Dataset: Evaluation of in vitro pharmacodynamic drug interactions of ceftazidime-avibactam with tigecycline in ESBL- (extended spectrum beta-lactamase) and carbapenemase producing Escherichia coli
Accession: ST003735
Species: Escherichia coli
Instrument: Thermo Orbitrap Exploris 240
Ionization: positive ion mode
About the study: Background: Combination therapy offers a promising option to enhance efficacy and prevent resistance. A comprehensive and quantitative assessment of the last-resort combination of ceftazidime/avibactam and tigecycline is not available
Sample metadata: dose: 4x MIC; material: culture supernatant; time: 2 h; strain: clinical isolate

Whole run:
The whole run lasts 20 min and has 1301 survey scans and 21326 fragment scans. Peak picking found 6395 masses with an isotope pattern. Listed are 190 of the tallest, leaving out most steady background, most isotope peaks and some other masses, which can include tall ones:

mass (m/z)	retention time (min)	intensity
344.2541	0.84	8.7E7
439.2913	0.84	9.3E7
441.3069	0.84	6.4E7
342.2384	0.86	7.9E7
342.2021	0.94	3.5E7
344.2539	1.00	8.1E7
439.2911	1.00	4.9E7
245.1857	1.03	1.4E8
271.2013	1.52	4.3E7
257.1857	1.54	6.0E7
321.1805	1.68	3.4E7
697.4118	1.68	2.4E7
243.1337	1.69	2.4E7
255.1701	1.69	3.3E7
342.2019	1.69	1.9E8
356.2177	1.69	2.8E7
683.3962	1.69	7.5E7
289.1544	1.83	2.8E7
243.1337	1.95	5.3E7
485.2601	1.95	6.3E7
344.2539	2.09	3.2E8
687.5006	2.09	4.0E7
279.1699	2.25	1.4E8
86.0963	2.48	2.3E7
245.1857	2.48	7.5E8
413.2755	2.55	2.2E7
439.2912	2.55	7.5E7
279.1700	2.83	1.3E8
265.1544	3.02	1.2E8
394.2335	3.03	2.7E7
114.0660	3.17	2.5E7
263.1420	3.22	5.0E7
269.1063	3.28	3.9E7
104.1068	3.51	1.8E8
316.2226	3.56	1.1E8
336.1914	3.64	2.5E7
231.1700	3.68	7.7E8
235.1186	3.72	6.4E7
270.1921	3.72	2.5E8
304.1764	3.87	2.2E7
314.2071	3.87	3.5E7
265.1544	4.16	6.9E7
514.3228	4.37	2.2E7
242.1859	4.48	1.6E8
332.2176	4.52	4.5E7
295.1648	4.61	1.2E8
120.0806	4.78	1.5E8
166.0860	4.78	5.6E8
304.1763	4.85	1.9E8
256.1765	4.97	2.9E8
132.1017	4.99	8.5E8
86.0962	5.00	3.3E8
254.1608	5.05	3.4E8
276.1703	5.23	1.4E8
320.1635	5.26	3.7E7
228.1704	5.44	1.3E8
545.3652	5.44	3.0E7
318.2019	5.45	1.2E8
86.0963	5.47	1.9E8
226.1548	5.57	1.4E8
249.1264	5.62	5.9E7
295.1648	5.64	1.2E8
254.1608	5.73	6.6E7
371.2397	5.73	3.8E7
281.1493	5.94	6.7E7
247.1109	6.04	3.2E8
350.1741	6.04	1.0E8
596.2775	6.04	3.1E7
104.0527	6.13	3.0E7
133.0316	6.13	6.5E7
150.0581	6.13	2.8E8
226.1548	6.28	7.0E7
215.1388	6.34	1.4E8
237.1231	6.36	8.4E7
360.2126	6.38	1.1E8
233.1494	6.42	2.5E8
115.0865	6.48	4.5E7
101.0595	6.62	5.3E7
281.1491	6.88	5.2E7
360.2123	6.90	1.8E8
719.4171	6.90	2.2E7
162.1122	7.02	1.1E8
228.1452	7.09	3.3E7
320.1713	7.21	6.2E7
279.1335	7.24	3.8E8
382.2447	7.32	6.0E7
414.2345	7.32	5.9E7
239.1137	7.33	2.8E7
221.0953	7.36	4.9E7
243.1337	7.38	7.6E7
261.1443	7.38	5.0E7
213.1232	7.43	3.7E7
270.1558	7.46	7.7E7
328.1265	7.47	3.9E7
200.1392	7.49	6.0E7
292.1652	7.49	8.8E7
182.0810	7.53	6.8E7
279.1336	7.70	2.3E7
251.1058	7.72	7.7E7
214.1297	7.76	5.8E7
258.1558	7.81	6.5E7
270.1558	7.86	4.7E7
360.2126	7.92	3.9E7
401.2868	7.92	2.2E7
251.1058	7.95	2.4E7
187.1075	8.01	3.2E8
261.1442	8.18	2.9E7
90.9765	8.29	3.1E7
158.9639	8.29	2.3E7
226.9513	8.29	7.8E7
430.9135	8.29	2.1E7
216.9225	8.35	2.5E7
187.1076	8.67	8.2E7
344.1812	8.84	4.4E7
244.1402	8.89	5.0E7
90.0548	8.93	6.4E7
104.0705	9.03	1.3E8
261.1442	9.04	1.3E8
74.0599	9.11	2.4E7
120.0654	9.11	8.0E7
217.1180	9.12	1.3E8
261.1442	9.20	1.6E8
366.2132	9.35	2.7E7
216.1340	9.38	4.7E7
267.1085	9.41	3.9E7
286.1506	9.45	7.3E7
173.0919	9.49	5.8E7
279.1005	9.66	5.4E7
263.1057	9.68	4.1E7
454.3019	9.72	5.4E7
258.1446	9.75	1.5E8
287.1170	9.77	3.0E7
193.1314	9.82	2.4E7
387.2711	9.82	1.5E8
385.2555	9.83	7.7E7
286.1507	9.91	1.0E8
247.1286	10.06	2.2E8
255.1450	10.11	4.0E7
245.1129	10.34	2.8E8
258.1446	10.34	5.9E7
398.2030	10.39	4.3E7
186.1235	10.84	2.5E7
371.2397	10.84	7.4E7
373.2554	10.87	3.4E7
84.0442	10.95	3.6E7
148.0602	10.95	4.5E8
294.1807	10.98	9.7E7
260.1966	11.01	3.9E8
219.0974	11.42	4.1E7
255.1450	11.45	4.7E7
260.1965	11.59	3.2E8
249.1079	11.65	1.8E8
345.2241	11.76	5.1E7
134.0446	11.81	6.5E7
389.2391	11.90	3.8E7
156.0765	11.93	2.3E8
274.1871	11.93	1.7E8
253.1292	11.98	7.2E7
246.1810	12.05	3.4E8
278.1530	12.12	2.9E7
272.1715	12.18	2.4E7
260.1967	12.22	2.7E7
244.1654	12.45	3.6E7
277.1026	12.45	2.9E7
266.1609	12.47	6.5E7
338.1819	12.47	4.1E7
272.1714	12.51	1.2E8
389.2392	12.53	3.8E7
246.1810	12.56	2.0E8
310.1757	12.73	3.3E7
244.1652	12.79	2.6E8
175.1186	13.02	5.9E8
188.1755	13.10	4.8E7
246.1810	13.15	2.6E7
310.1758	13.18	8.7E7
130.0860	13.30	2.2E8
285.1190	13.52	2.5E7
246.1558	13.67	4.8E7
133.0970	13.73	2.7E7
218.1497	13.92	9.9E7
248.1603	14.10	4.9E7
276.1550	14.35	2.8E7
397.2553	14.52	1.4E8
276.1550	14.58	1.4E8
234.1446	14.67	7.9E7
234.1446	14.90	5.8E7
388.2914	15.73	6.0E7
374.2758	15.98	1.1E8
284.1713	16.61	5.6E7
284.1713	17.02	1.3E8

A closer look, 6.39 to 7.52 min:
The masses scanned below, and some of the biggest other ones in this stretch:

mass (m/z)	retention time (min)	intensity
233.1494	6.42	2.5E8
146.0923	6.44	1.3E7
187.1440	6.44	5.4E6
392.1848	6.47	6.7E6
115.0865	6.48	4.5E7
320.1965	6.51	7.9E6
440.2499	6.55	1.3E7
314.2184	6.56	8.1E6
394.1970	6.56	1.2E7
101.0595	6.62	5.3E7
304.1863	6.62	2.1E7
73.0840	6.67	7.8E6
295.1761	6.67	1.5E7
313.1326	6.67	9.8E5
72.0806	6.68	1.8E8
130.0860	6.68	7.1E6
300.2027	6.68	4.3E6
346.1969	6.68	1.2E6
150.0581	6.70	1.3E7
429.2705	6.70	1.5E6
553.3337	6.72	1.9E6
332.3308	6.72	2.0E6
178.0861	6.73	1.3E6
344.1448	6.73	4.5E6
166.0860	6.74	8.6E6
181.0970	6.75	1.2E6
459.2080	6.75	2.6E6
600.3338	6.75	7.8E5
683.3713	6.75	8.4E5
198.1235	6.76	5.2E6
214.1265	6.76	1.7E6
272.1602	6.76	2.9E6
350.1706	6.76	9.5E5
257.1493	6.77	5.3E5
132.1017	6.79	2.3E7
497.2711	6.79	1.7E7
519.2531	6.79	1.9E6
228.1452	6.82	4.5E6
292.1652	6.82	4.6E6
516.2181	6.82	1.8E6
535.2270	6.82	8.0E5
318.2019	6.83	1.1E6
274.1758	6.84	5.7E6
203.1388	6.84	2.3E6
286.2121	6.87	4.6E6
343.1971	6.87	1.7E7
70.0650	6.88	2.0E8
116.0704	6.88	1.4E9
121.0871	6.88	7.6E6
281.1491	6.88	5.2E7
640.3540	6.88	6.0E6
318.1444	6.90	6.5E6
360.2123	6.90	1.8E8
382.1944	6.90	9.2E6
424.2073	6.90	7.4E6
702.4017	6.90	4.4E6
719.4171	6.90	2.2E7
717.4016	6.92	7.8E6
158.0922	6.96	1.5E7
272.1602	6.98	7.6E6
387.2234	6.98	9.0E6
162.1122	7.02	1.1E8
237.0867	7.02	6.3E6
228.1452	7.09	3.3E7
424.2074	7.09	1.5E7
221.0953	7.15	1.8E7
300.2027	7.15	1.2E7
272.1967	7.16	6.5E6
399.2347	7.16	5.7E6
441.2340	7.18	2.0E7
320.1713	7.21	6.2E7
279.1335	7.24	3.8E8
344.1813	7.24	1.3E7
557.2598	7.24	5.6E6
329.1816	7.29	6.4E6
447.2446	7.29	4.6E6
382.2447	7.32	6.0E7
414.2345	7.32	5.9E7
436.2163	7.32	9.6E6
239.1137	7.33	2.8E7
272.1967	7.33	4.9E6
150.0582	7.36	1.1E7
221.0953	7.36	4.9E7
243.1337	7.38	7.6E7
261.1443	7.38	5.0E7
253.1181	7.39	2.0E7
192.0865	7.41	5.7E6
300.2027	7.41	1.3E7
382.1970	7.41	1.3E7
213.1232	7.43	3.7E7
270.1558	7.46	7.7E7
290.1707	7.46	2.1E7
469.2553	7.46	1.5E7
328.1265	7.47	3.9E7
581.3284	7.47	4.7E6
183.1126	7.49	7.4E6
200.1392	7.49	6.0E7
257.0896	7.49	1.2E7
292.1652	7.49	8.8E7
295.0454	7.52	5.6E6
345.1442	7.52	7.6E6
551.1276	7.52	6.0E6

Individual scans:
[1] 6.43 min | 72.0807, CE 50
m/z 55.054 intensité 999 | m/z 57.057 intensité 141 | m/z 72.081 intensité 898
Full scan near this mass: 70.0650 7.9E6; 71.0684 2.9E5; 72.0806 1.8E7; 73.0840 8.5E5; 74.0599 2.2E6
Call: Ion formula C4H10N+; adduct and structure open. Estimated probability 1.00.
Annotated peaks: 55.054 C4H7+ (loss of NH3) | 72.081 precursor

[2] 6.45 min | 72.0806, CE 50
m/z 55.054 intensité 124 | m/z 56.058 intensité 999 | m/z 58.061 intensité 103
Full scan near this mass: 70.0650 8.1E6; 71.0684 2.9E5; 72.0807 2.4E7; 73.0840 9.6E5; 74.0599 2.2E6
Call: Ion formula probably C4H10N+. A better scan would help confirm this. Much of the strong signal is not assigned to this ion.

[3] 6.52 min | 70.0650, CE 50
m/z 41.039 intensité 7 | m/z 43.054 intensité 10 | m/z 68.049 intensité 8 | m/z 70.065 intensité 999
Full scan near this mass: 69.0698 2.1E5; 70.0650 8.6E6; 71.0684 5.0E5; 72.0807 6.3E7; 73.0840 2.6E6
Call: Ion formula C4H8N+; adduct and structure open. Estimated probability 0.99.
Annotated peaks: 41.039 C3H5+ (loss of CH3N) | 43.054 C3H7+ (loss of HCN) | 70.065 precursor

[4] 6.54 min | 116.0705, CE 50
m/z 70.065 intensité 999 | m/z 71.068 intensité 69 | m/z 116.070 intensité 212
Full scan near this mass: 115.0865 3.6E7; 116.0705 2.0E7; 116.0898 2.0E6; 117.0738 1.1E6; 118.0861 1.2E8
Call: Ion formula C5H10NO2+; adduct and structure open. Possibly formed in the source. Estimated probability 1.00.
Annotated peaks: 70.065 C4H8N+ (loss of CH2O2) | 116.070 precursor

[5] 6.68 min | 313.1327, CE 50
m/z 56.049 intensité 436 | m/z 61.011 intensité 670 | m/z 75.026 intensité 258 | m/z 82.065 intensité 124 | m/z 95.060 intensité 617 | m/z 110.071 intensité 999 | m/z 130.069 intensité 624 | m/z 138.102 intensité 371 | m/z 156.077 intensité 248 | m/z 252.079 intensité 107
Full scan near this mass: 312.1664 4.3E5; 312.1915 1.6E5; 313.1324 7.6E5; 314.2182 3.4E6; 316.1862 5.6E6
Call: Ion formula probably C13H21N4O3S+. Estimated probability 0.53.
Annotated peaks: 56.049 C3H6N+ | 61.011 C2H5S+ | 75.026 C3H7S+ | 82.065 C5H8N+ | 95.060 C5H7N2+ | 110.071 C5H8N3+ | 130.069 C6H12NS+ | 138.102 C7H12N3+ | 156.077 C6H10N3O2+ | 252.079 C11H14N3O2S+ (loss of C2H7NO)

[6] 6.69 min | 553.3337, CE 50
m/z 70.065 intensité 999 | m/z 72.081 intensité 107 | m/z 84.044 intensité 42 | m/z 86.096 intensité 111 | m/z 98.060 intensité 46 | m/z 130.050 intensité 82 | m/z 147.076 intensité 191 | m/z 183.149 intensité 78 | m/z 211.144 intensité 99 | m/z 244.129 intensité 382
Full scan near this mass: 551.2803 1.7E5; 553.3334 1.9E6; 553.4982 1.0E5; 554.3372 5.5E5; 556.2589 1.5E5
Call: [M+H]+ of C26H44N6O7; a weak lead is CC(C)CC(N)C(=O)N1CCCC1C(=O)NC(C(=O)N1CCCC1C(=O)NC(CCC(N)=O)C(=O)O)C(C)C or something close to it. Estimated probability 0.53.
Annotated peaks: 70.065 C4H8N+ | 72.081 C4H10N+ | 84.044 C4H6NO+ | 86.096 C5H12N+ | 98.060 C5H8NO+ | 130.050 C5H8NO3+ | 147.076 C5H11N2O3+ | 183.149 C10H19N2O+ | 211.144 C11H19N2O2+ | 244.129 C10H18N3O4+

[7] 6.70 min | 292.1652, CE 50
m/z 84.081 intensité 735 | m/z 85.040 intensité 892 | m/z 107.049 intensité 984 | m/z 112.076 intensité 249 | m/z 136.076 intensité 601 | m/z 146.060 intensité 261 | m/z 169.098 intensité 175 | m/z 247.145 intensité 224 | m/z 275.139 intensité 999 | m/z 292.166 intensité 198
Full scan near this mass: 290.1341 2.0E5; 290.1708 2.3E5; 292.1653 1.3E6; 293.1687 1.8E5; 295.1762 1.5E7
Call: C15H22N3O3+; most likely C15H21N3O3 as [M+H]+. No structure assigned. Estimated probability 0.97.
Annotated peaks: 84.081 C5H10N+ | 85.040 C3H5N2O+ | 107.049 C7H7O+ | 112.076 C6H10NO+ | 136.076 C8H10NO+ | 146.060 C9H8NO+ | 169.098 C8H13N2O2+ | 275.139 C15H19N2O3+ (loss of NH3) | 292.166 precursor

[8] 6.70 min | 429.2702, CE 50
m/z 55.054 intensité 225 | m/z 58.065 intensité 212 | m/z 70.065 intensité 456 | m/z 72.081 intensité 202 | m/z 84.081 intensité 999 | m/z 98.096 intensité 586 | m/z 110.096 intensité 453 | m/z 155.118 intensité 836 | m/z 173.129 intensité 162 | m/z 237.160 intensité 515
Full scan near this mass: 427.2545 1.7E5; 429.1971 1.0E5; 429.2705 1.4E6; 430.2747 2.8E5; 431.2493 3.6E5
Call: [2M+H]+ of C10H18N2O3; a weak lead is H-Pro-Val-OH, CC(C)C(NC(=O)C1CCCN1)C(=O)O or something close to it. Estimated probability 0.67. Likely class: Carboxylic acids and derivatives. This ion alone may not settle the call.
Annotated peaks: 55.054 C4H7+ | 58.065 C3H8N+ | 70.065 C4H8N+ | 72.081 C4H10N+ | 84.081 C5H10N+ | 98.096 C6H12N+ | 110.096 C7H12N+ | 155.118 C8H15N2O+ | 173.129 C8H17N2O2+ | 237.160 C13H21N2O2+

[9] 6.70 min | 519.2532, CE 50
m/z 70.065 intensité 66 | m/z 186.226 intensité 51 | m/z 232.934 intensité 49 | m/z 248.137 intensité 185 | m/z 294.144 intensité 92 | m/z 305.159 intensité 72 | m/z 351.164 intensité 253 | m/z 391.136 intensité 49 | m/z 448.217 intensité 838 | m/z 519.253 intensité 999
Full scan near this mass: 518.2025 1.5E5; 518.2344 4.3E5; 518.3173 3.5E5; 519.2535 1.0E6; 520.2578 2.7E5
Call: C22H36N6NaO7+; most likely C22H36N6O7 as [M+Na]+. No structure assigned. Estimated probability 0.96. Likely class: Polypeptides.
Candidates for C22H36N6O7 [M+Na]+, with the chance of each: CC(NC(=O)C1CCCN1C(=O)CNC(=O)C(NC(=O)C1CCCN1C(=O)CN)C(C)C)C(=O)O, p=38% | something else, p=62%
Annotated peaks: 70.065 C4H8N+ | 248.137 C11H19N3NaO2+ | 294.144 C14H20N3O4+ | 305.159 C14H25O7+ | 351.164 C14H24N4NaO5+ | 448.217 C19H31N5NaO6+ (loss of C3H5NO) | 519.253 precursor

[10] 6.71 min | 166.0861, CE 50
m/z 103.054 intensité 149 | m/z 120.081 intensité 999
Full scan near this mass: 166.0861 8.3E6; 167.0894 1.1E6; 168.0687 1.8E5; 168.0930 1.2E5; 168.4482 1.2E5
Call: Putatively Phenylalanine (C9H11NO2, [M+H]+): NC(Cc1ccccc1)C(=O)O.
Annotated peaks: 103.054 C8H7+ (loss of CH5NO2) | 120.081 C8H10N+ (loss of CH2O2)

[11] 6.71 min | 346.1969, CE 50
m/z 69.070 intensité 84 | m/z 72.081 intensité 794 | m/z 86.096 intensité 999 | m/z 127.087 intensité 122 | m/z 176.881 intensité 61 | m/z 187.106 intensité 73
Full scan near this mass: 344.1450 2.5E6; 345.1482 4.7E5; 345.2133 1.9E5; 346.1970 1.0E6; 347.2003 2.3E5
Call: C15H28N3O6+; most likely C15H27N3O6 as [M+H]+. No structure assigned. Estimated probability 0.97. Likely class: Polypeptides.
Annotated peaks: 69.070 C5H9+ | 72.081 C4H10N+ | 86.096 C5H12N+ | 127.087 C6H11N2O+

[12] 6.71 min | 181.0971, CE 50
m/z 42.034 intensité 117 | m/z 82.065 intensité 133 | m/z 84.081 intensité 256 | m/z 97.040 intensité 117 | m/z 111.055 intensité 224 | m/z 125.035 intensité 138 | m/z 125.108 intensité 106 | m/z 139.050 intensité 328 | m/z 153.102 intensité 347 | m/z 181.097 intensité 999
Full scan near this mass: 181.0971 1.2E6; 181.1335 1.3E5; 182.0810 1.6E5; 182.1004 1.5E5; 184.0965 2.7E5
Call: Ion formula C9H13N2O2+; adduct and structure open. Estimated probability 0.98.
Annotated peaks: 42.034 C2H4N+ | 82.065 C5H8N+ (loss of C4H5NO2) | 84.081 C5H10N+ (loss of C4H3NO2) | 97.040 C4H5N2O+ (loss of C5H8O) | 111.055 C5H7N2O+ (loss of C4H6O) | 125.035 C5H5N2O2+ (loss of C4H8) | 125.108 C7H13N2+ (loss of C2O2) | 139.050 C6H7N2O2+ (loss of C3H6) | 153.102 C8H13N2O+ (loss of CO) | 181.097 precursor

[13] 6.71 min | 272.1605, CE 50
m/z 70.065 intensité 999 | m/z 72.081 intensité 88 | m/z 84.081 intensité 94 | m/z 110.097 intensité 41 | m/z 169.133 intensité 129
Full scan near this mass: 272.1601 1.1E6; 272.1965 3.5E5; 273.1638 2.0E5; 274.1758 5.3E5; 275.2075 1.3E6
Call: C12H22N3O4+; most likely C12H21N3O4 as [M+H]+. No structure assigned. Estimated probability 0.99.
Annotated peaks: 70.065 C4H8N+ | 72.081 C4H10N+ | 84.081 C5H10N+ | 110.097 C7H12N+ | 169.133 C9H17N2O+

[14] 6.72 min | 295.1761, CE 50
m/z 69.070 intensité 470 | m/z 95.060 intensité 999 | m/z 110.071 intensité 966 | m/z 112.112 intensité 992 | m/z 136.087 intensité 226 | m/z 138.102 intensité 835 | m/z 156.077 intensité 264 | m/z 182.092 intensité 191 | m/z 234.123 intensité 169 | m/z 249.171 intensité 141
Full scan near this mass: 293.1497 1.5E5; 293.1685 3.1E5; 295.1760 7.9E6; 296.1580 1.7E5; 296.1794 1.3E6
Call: C14H23N4O3+; most likely C14H22N4O3 as [M+H]+. No structure assigned. Estimated probability 0.80.
Annotated peaks: 69.070 C5H9+ | 95.060 C5H7N2+ | 110.071 C5H8N3+ | 112.112 C7H14N+ | 136.087 C7H10N3+ | 138.102 C7H12N3+ | 156.077 C6H10N3O2+ | 182.092 C8H12N3O2+ | 234.123 C12H16N3O2+ (loss of C2H7NO) | 249.171 C13H21N4O+ (loss of CH2O2)

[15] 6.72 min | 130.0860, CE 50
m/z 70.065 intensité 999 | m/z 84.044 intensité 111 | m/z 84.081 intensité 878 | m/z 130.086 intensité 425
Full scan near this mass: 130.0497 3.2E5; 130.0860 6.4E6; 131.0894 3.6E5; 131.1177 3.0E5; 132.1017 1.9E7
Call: C6H12NO2+; most likely C6H11NO2 as [M+H]+. No structure assigned. Estimated probability 0.83.
Annotated peaks: 70.065 C4H8N+ (loss of C2H4O2) | 84.044 C4H6NO+ (loss of C2H6O) | 84.081 C5H10N+ (loss of CH2O2) | 130.086 precursor

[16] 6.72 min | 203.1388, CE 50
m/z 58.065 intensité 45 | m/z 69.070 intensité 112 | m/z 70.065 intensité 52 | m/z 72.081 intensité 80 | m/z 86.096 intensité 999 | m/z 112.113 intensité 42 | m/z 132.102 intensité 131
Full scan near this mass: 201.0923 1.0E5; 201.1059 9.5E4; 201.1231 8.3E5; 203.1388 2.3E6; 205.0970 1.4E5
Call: Ion formula C9H19N2O3+; adduct and structure open. Estimated probability 1.00.
Annotated peaks: 58.065 C3H8N+ | 69.070 C5H9+ | 70.065 C4H8N+ | 72.081 C4H10N+ | 86.096 C5H12N+ | 112.113 C7H14N+ (loss of C2H5NO3) | 132.102 C6H14NO2+ (loss of C3H5NO)

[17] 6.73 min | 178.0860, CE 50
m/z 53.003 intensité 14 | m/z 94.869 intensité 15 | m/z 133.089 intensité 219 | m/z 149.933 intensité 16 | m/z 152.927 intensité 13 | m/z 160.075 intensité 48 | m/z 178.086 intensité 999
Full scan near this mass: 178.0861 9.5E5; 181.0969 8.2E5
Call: C10H12NO2+; most likely C10H11NO2 as [M+H]+. No structure assigned. Estimated probability 0.91.
Candidates for C10H11NO2 [M+H]+, with the chance of each: 4-(5-methyl-3-pyridinyl)but-3-enoic acid, Cc1cncc(C=CCC(=O)O)c1, p=18% | 2-cyclopropyl-2-pyridin-4-ylacetic acid, O=C(O)C(c1ccncc1)C1CC1, p=8% | something else, p=74%
Annotated peaks: 53.003 C3HO+ | 160.075 C10H10NO+ (loss of H2O) | 178.086 precursor

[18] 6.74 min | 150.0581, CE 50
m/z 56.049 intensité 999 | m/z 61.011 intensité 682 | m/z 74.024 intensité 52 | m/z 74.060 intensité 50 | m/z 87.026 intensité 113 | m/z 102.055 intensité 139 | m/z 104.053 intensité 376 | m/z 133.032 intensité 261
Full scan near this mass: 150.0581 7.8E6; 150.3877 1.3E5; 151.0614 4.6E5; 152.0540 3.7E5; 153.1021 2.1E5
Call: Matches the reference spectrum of Methionine. Formula C5H11NO2S, ion [M+H]+, structure CSCCC(N)C(=O)O. No standard was run, so an isomer is possible.
Annotated peaks: 56.049 C3H6N+ (loss of C2H6O2S) | 61.011 C2H5S+ (loss of C3H7NO2) | 74.024 C2H4NO2+ (loss of C3H8S) | 74.060 C3H8NO+ (loss of C2H4OS) | 87.026 C4H7S+ (loss of CH5NO2) | 102.055 C4H8NO2+ (loss of CH4S) | 104.053 C4H10NS+ (loss of CH2O2) | 133.032 C5H9O2S+ (loss of NH3)

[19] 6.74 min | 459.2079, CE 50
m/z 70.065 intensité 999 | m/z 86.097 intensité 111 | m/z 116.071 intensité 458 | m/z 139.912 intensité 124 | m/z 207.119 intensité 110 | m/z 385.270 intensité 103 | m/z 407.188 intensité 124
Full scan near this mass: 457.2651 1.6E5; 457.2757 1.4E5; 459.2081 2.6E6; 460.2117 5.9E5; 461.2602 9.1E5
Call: Ion formula probably C19H31N4O9+. Estimated probability 0.68.
Annotated peaks: 70.065 C4H8N+ | 86.097 C5H12N+ | 116.071 C5H10NO2+

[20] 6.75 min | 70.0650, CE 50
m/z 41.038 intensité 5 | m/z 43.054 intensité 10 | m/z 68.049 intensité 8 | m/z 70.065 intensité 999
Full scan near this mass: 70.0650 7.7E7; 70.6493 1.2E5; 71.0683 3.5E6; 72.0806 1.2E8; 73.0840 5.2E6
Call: This mass peaks at the same time as that of scan 4, which has this ion among its fragments, so it may be a piece formed before the scan. Going by this scan only: Ion formula C4H8N+; adduct and structure open. Estimated probability 0.99.
Annotated peaks: 41.038 C3H5+ (loss of CH3N) | 43.054 C3H7+ (loss of HCN) | 70.065 precursor

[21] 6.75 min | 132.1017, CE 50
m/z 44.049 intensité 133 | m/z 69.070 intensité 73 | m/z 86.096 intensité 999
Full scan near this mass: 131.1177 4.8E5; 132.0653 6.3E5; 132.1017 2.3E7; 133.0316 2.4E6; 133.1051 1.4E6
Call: Level 3: C6H13NO2 | [M+H]+ | Leucine or isomer | CC(C)CC(N)C(=O)O Could also be Norleucine (CCCCC(N)C(=O)O).
Annotated peaks: 44.049 C2H6N+ (loss of C4H8O2) | 69.070 C5H9+ (loss of CH5NO2) | 86.096 C5H12N+ (loss of CH2O2)

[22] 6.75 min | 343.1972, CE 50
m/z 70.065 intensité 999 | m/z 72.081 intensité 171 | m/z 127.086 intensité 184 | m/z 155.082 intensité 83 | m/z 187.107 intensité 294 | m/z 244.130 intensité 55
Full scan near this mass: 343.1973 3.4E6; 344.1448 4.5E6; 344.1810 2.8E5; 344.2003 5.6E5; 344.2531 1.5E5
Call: C15H27N4O5+; most likely C15H26N4O5 as [M+H]+. No structure assigned. Estimated probability 1.00.
Candidates for C15H26N4O5 [M+H]+, with the chance of each: CC(NC(=O)C1CCCN1C(=O)CNC(=O)C(N)C(C)C)C(=O)O (in silico), p=23% | something else, p=77%
Annotated peaks: 70.065 C4H8N+ | 72.081 C4H10N+ | 127.086 C6H11N2O+ | 155.082 C7H11N2O2+ | 187.107 C8H15N2O3+

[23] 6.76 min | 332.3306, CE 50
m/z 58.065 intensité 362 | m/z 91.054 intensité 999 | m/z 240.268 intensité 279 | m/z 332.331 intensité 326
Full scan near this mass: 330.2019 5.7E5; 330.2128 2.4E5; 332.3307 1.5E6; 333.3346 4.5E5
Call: Ion formula C23H42N+; adduct and structure open. Estimated probability 1.00. Likely class: Benzene and substituted derivatives.
Annotated peaks: 58.065 C3H8N+ | 91.054 C7H7+ | 240.268 C16H34N+ (loss of C7H8) | 332.331 precursor

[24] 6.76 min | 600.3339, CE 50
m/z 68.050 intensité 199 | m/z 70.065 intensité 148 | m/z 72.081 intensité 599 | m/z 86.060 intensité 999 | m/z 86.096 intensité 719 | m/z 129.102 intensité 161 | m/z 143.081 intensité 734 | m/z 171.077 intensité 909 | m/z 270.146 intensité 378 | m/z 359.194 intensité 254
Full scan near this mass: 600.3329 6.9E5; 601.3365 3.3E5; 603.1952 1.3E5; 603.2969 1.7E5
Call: C26H46N7O9+; most likely C26H45N7O9 as [M+H]+. No structure assigned. Estimated probability 0.90.
Annotated peaks: 68.050 C4H6N+ | 70.065 C4H8N+ | 72.081 C4H10N+ | 86.060 C4H8NO+ | 86.096 C5H12N+ | 129.102 C6H13N2O+ | 143.081 C6H11N2O2+ | 171.077 C7H11N2O3+ | 359.194 C17H29NO7+•

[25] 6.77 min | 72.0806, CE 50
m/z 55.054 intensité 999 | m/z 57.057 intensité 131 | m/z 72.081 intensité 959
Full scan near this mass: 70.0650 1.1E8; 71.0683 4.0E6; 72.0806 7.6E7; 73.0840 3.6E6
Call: Ion formula C4H10N+; adduct and structure open. Estimated probability 1.00.
Annotated peaks: 55.054 C4H7+ (loss of NH3) | 72.081 precursor

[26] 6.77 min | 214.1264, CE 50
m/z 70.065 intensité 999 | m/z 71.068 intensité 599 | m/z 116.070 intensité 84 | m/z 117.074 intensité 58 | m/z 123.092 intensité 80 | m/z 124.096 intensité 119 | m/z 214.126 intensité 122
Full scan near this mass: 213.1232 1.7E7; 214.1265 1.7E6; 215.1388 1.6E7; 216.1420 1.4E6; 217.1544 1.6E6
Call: [M+H]+ of C10H16N2O3; a weak lead is Pro-Pro, O=C(O)C1CCCN1C(=O)C1CCCN1 or something close to it. What was isolated is the M+1 isotope of that ion. Estimated probability 0.53.

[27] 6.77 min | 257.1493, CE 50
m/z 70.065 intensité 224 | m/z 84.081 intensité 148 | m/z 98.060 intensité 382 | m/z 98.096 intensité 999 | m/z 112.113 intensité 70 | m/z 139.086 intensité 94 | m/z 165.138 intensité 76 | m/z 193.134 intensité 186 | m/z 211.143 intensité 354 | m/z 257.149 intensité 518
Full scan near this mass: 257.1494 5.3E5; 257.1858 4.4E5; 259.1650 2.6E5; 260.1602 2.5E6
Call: C12H21N2O4+; most likely C12H20N2O4 as [M+H]+. No structure assigned. Estimated probability 0.73. Likely class: Carboxylic acids and derivatives.
Candidates for C12H20N2O4 [M+H]+, with the chance of each: CCC(C)C(NC(=O)CN1CCCC1=O)C(=O)O, p=10% | CC(C)CC(NC(=O)C1CCCN1C=O)C(=O)O (in silico), p=6% | CCC(C)C(NC(=O)C1CCCN1C=O)C(=O)O (in silico), p=5% | CC(C)CC(NC(=O)CN1CCCC1=O)C(=O)O, p=3% | something else, p=76%
Annotated peaks: 70.065 C4H8N+ | 84.081 C5H10N+ | 98.060 C5H8NO+ | 98.096 C6H12N+ | 112.113 C7H14N+ | 139.086 C7H11N2O+ | 165.138 C10H17N2+ (loss of C2H4O4) | 193.134 C11H17N2O+ (loss of CH2O2 + H2O) | 211.143 C11H19N2O2+ (loss of CH2O2) | 257.149 precursor

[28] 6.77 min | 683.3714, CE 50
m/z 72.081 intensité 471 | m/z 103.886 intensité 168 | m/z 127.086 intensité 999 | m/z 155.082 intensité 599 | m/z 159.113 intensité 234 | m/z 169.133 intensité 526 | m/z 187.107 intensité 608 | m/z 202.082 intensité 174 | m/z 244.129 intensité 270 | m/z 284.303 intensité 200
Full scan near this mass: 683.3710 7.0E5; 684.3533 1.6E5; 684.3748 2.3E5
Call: Small ions: 169.133 C9H17N2O+, 159.113 C7H15N2O2+, 155.082 C7H11N2O2+, 127.086 C6H11N2O+, 72.081 C4H10N+. No confident formula. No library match.

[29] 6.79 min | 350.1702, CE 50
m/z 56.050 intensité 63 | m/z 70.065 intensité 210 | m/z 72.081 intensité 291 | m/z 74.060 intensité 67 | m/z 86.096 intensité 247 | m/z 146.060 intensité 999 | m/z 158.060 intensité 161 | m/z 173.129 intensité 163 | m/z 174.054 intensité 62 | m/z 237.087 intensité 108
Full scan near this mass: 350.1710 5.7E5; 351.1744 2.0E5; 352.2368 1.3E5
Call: Ion formula probably C17H24N3O5+. Estimated probability 0.53.
Annotated peaks: 56.050 C3H6N+ | 70.065 C4H8N+ | 72.081 C4H10N+ | 74.060 C3H8NO+ | 86.096 C5H12N+ | 146.060 C9H8NO+ | 158.060 C10H8NO+ | 173.129 C8H17N2O2+ | 237.087 C11H13N2O4+

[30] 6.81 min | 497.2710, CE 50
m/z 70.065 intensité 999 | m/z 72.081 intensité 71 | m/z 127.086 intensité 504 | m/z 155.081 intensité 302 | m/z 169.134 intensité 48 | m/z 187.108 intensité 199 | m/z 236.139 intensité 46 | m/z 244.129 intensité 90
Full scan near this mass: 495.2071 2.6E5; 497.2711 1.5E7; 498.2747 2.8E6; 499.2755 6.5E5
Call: Elutes with scan 9, and the two masses fit one molecule, C22H36N6O7, as [M+Na]+ there and [M+H]+ here. [M+H]+ of C22H36N6O7; a weak lead is CC(NC(=O)C1CCCN1C(=O)CNC(=O)C(NC(=O)C1CCCN1C(=O)CN)C(C)C)C(=O)O or something close to it. Estimated probability 0.55.
Annotated peaks: 70.065 C4H8N+ | 72.081 C4H10N+ | 127.086 C6H11N2O+ | 155.081 C7H11N2O2+ | 169.134 C9H17N2O+ | 187.108 C8H15N2O3+ | 236.139 C12H18N3O2+ | 244.129 C10H18N3O4+

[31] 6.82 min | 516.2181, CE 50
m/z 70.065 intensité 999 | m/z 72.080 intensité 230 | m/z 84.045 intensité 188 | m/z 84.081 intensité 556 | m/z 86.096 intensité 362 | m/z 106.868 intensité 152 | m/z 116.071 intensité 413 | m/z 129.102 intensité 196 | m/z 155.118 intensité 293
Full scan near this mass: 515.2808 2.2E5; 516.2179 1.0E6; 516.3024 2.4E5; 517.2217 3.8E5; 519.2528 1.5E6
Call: Small ions: 129.102 C6H13N2O+, 116.071 C5H10NO2+, 86.096 C5H12N+, 84.081 C5H10N+, 84.045 C4H6NO+, 72.080 C4H10N+, 70.065 C4H8N+. Ranked ion formulas (unconfirmed): C22H34N3O11+ 0.20. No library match.

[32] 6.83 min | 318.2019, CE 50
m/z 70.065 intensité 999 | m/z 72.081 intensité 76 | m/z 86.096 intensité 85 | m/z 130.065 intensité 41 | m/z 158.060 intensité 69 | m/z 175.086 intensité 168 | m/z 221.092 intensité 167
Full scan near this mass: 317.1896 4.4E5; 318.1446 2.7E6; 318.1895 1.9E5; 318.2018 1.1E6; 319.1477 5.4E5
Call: Ion formula probably C14H28N3O5+. The call may need more than this one scan. Estimated probability 0.81. The spectrum may be mixed.
Annotated peaks: 70.065 C4H8N+ | 72.081 C4H10N+ | 86.096 C5H12N+ | 130.065 C9H8N+ | 158.060 C10H8NO+

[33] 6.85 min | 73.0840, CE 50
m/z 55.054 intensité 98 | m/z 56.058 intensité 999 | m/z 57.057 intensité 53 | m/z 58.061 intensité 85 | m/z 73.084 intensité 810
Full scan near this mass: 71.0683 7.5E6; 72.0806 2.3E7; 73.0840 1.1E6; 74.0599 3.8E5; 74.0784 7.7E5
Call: Ion formula C4H10N+; adduct and structure open. What was isolated is the M+1 isotope of that ion.

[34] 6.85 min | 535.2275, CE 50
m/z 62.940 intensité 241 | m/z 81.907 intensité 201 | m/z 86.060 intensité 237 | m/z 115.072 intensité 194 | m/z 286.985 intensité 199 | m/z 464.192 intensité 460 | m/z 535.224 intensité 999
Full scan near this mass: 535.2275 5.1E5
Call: Elutes with scan 30, and the two masses fit one molecule, C22H36N6O7, as [M+H]+ there and [M+K]+ here. [M+K]+ of C22H36N6O7; a weak lead is CC(NC(=O)C1CCCN1C(=O)CNC(=O)C(NC(=O)C1CCCN1C(=O)CN)C(C)C)C(=O)O or something close to it. This ion alone may not settle the call. Estimated probability 0.63.
Annotated peaks: 86.060 C4H8NO+ | 535.224 precursor

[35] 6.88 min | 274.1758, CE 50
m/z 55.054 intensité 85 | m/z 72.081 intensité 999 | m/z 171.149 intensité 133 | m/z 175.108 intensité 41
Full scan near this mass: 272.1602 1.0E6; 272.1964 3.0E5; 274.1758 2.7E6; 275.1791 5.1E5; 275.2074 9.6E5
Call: [M+H]+ of C12H23N3O4; a weak lead is Val-Val-Gly, CC(C)C(N)C(=O)NC(C(=O)NCC(=O)O)C(C)C or something close to it. Estimated probability 0.60.
Annotated peaks: 55.054 C4H7+ | 72.081 C4H10N+ | 171.149 C9H19N2O+ | 175.108 C7H15N2O3+ (loss of C5H9NO)

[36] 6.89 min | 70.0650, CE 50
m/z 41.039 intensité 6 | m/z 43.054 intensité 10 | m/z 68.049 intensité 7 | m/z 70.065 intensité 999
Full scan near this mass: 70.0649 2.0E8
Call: This mass peaks at the same time as that of scan 4, whose fragments include this mass, so it may be a piece formed before the scan. From this scan alone: Ion formula C4H8N+; adduct and structure open. Estimated probability 0.99.
Annotated peaks: 41.039 C3H5+ (loss of CH3N) | 43.054 C3H7+ (loss of HCN) | 70.065 precursor

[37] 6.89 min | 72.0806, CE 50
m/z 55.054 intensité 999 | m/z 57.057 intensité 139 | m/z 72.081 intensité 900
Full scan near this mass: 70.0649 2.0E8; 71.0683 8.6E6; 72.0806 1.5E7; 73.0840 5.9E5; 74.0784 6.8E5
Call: Ion formula C4H10N+; adduct and structure open. Estimated probability 1.00.
Annotated peaks: 55.054 C4H7+ (loss of NH3) | 72.081 precursor

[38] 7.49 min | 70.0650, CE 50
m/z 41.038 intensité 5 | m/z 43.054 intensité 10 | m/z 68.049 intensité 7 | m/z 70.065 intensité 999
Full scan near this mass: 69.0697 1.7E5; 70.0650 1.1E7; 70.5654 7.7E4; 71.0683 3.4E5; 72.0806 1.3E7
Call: This mass peaks at the same time as that of scan 4, which has this ion among its fragments, so it may be a piece broken off in the ion source. From this scan alone: Ion formula C4H8N+; adduct and structure open. Possibly formed in the source. Estimated probability 0.99.
Annotated peaks: 41.038 C3H5+ (loss of CH3N) | 43.054 C3H7+ (loss of HCN) | 70.065 precursor

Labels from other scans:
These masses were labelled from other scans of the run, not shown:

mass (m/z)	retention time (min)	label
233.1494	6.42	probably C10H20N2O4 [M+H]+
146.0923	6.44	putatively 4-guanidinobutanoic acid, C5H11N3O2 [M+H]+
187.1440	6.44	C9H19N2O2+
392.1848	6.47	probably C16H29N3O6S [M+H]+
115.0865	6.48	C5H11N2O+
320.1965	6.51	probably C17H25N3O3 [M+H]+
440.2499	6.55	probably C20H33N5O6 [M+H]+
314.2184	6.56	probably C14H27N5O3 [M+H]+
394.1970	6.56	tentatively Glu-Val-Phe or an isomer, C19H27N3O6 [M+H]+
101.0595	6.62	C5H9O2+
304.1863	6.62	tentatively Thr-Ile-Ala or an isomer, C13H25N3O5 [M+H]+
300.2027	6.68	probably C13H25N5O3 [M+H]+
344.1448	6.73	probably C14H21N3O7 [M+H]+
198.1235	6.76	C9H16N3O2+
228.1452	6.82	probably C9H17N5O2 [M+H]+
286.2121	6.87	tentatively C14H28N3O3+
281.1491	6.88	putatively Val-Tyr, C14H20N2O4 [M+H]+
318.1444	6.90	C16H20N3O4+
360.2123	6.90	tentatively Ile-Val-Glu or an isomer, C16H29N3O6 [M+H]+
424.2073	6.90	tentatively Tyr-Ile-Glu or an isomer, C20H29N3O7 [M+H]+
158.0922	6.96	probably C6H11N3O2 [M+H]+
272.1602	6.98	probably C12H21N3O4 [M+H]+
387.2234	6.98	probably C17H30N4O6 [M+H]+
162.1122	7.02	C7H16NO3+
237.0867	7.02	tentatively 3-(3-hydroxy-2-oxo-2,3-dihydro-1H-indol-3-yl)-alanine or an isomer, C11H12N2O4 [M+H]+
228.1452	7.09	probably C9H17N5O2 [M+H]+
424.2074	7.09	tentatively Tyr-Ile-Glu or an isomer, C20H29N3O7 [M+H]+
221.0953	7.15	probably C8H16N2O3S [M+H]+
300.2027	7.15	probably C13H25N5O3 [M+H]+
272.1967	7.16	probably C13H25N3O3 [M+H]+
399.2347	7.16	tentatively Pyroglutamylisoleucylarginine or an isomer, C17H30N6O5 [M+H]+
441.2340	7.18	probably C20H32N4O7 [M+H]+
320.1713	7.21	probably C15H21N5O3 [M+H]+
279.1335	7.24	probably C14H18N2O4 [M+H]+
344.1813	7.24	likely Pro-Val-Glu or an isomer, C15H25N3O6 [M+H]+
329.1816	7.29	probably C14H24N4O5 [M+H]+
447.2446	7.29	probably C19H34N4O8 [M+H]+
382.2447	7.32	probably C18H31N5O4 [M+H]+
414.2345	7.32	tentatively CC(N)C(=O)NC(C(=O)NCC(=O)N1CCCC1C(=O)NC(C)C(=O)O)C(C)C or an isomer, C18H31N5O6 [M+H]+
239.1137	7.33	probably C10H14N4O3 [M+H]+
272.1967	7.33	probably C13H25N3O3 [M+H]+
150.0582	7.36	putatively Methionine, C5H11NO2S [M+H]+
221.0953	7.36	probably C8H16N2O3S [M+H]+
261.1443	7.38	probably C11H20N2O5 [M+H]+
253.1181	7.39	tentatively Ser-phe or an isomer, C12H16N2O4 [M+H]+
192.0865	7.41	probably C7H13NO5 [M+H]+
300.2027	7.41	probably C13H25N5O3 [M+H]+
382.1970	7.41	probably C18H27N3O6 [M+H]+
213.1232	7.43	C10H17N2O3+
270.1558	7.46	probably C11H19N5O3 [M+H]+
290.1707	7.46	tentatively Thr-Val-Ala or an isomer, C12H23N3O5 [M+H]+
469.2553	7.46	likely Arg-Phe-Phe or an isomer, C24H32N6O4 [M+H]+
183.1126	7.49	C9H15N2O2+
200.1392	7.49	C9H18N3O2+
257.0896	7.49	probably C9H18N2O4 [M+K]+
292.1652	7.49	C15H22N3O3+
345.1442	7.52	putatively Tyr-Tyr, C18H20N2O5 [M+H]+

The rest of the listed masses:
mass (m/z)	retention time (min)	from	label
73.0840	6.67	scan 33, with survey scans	probably an isotope peak of 72.0806
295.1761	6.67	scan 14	probably C14H22N4O3 [M+H]+
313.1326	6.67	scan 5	tentatively C13H21N4O3S+
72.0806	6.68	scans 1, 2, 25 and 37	C4H10N+
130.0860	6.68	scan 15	probably C6H11NO2 [M+H]+
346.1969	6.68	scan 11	probably C15H27N3O6 [M+H]+
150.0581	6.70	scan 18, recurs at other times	putatively Methionine, C5H11NO2S [M+H]+ (perhaps background, or a peak's tail)
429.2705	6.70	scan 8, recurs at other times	tentatively H-Pro-Val-OH or an isomer, C10H18N2O3 [2M+H]+ (perhaps background, or a peak's tail)
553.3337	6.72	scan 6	tentatively CC(C)CC(N)C(=O)N1CCCC1C(=O)NC(C(=O)N1CCCC1C(=O)NC(CCC(N)=O)C(=O)O)C(C)C or an isomer, C26H44N6O7 [M+H]+
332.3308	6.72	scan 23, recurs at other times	C23H42N+ (perhaps background, or a peak's tail)
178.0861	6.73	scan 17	probably C10H11NO2 [M+H]+
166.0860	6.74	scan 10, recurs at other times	putatively Phenylalanine, C9H11NO2 [M+H]+ (perhaps background, or a peak's tail)
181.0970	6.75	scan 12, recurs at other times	C9H13N2O2+ (perhaps background, or a peak's tail)
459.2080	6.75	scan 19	tentatively C19H31N4O9+
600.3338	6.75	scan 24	probably C26H45N7O9 [M+H]+
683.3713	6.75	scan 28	unassigned
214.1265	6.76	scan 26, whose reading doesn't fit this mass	unassigned
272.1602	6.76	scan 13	probably C12H21N3O4 [M+H]+
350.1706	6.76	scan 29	tentatively C17H24N3O5+
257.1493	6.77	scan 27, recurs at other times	probably C12H20N2O4 [M+H]+ (perhaps background, or a peak's tail)
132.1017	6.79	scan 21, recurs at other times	tentatively Leucine or an isomer, C6H13NO2 [M+H]+ (perhaps background, or a peak's tail)
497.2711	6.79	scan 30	tentatively CC(NC(=O)C1CCCN1C(=O)CNC(=O)C(NC(=O)C1CCCN1C(=O)CN)C(C)C)C(=O)O or an isomer, C22H36N6O7 [M+H]+
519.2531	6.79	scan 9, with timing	probably [M+Na]+ of the molecule that gives 497.2711 (C22H36N6O7)
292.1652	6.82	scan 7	probably C15H21N3O3 [M+H]+
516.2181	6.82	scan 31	unassigned
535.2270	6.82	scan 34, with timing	probably [M+K]+ of the molecule that gives 497.2711 (C22H36N6O7)
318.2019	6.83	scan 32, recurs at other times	tentatively C14H28N3O5+ (the spectrum may be mixed) (perhaps background, or a peak's tail)
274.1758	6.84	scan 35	tentatively Val-Val-Gly or an isomer, C12H23N3O4 [M+H]+
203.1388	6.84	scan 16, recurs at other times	C9H19N2O3+ (perhaps background, or a peak's tail)
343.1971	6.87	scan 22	probably C15H26N4O5 [M+H]+
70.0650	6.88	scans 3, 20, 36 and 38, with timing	C4H8N+, probably an in-source fragment of the molecule that gives 116.0704 (C5H10NO2+)
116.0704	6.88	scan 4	C5H10NO2+
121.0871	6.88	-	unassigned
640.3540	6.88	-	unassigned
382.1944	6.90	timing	probably [M+Na]+ of the molecule that gives 360.2123 (tentatively Ile-Val-Glu or an isomer)
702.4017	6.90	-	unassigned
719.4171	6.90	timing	probably [2M+H]+ of the molecule that gives 360.2123 (tentatively Ile-Val-Glu or an isomer)
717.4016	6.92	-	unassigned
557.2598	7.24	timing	probably [2M+H]+ of the molecule that gives 279.1335 (C14H18N2O4)
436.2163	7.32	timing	probably [M+Na]+ of the molecule that gives 414.2345 (C18H31N5O6)
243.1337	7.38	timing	probably [M+H-H2O]+ of the molecule that gives 261.1443 (C11H20N2O5)
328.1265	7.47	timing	probably [M+K]+ of the molecule that gives 290.1707 (tentatively Thr-Val-Ala or an isomer)
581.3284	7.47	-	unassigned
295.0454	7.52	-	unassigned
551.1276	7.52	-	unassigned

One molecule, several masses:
- At 6.79 min, 3 masses probably come from one molecule, tentatively CC(NC(=O)C1CCCN1C(=O)CNC(=O)C(NC(=O)C1CCCN1C(=O)CN)C(C)C)C(=O)O or an isomer (C22H36N6O7): 497.2711 [M+H]+, 519.2531 [M+Na]+ and 535.2270 [M+K]+.
- At 6.90 min, 3 masses probably come from one molecule, tentatively Ile-Val-Glu or an isomer (C16H29N3O6): 360.2123 [M+H]+, 382.1944 [M+Na]+ and 719.4171 [2M+H]+.
- At 7.24 min, 2 masses probably come from one molecule, C14H18N2O4: 279.1335 [M+H]+ and 557.2598 [2M+H]+.
- At 7.32 min, 2 masses probably come from one molecule, tentatively CC(N)C(=O)NC(C(=O)NCC(=O)N1CCCC1C(=O)NC(C)C(=O)O)C(C)C or an isomer (C18H31N5O6): 414.2345 [M+H]+ and 436.2163 [M+Na]+.
- At 7.38 min, 2 masses probably come from one molecule, C11H20N2O5: 261.1443 [M+H]+ and 243.1337 [M+H-H2O]+.
- At 7.46 min, 2 masses probably come from one molecule, tentatively Thr-Val-Ala or an isomer (C12H23N3O5): 290.1707 [M+H]+ and 328.1265 [M+K]+.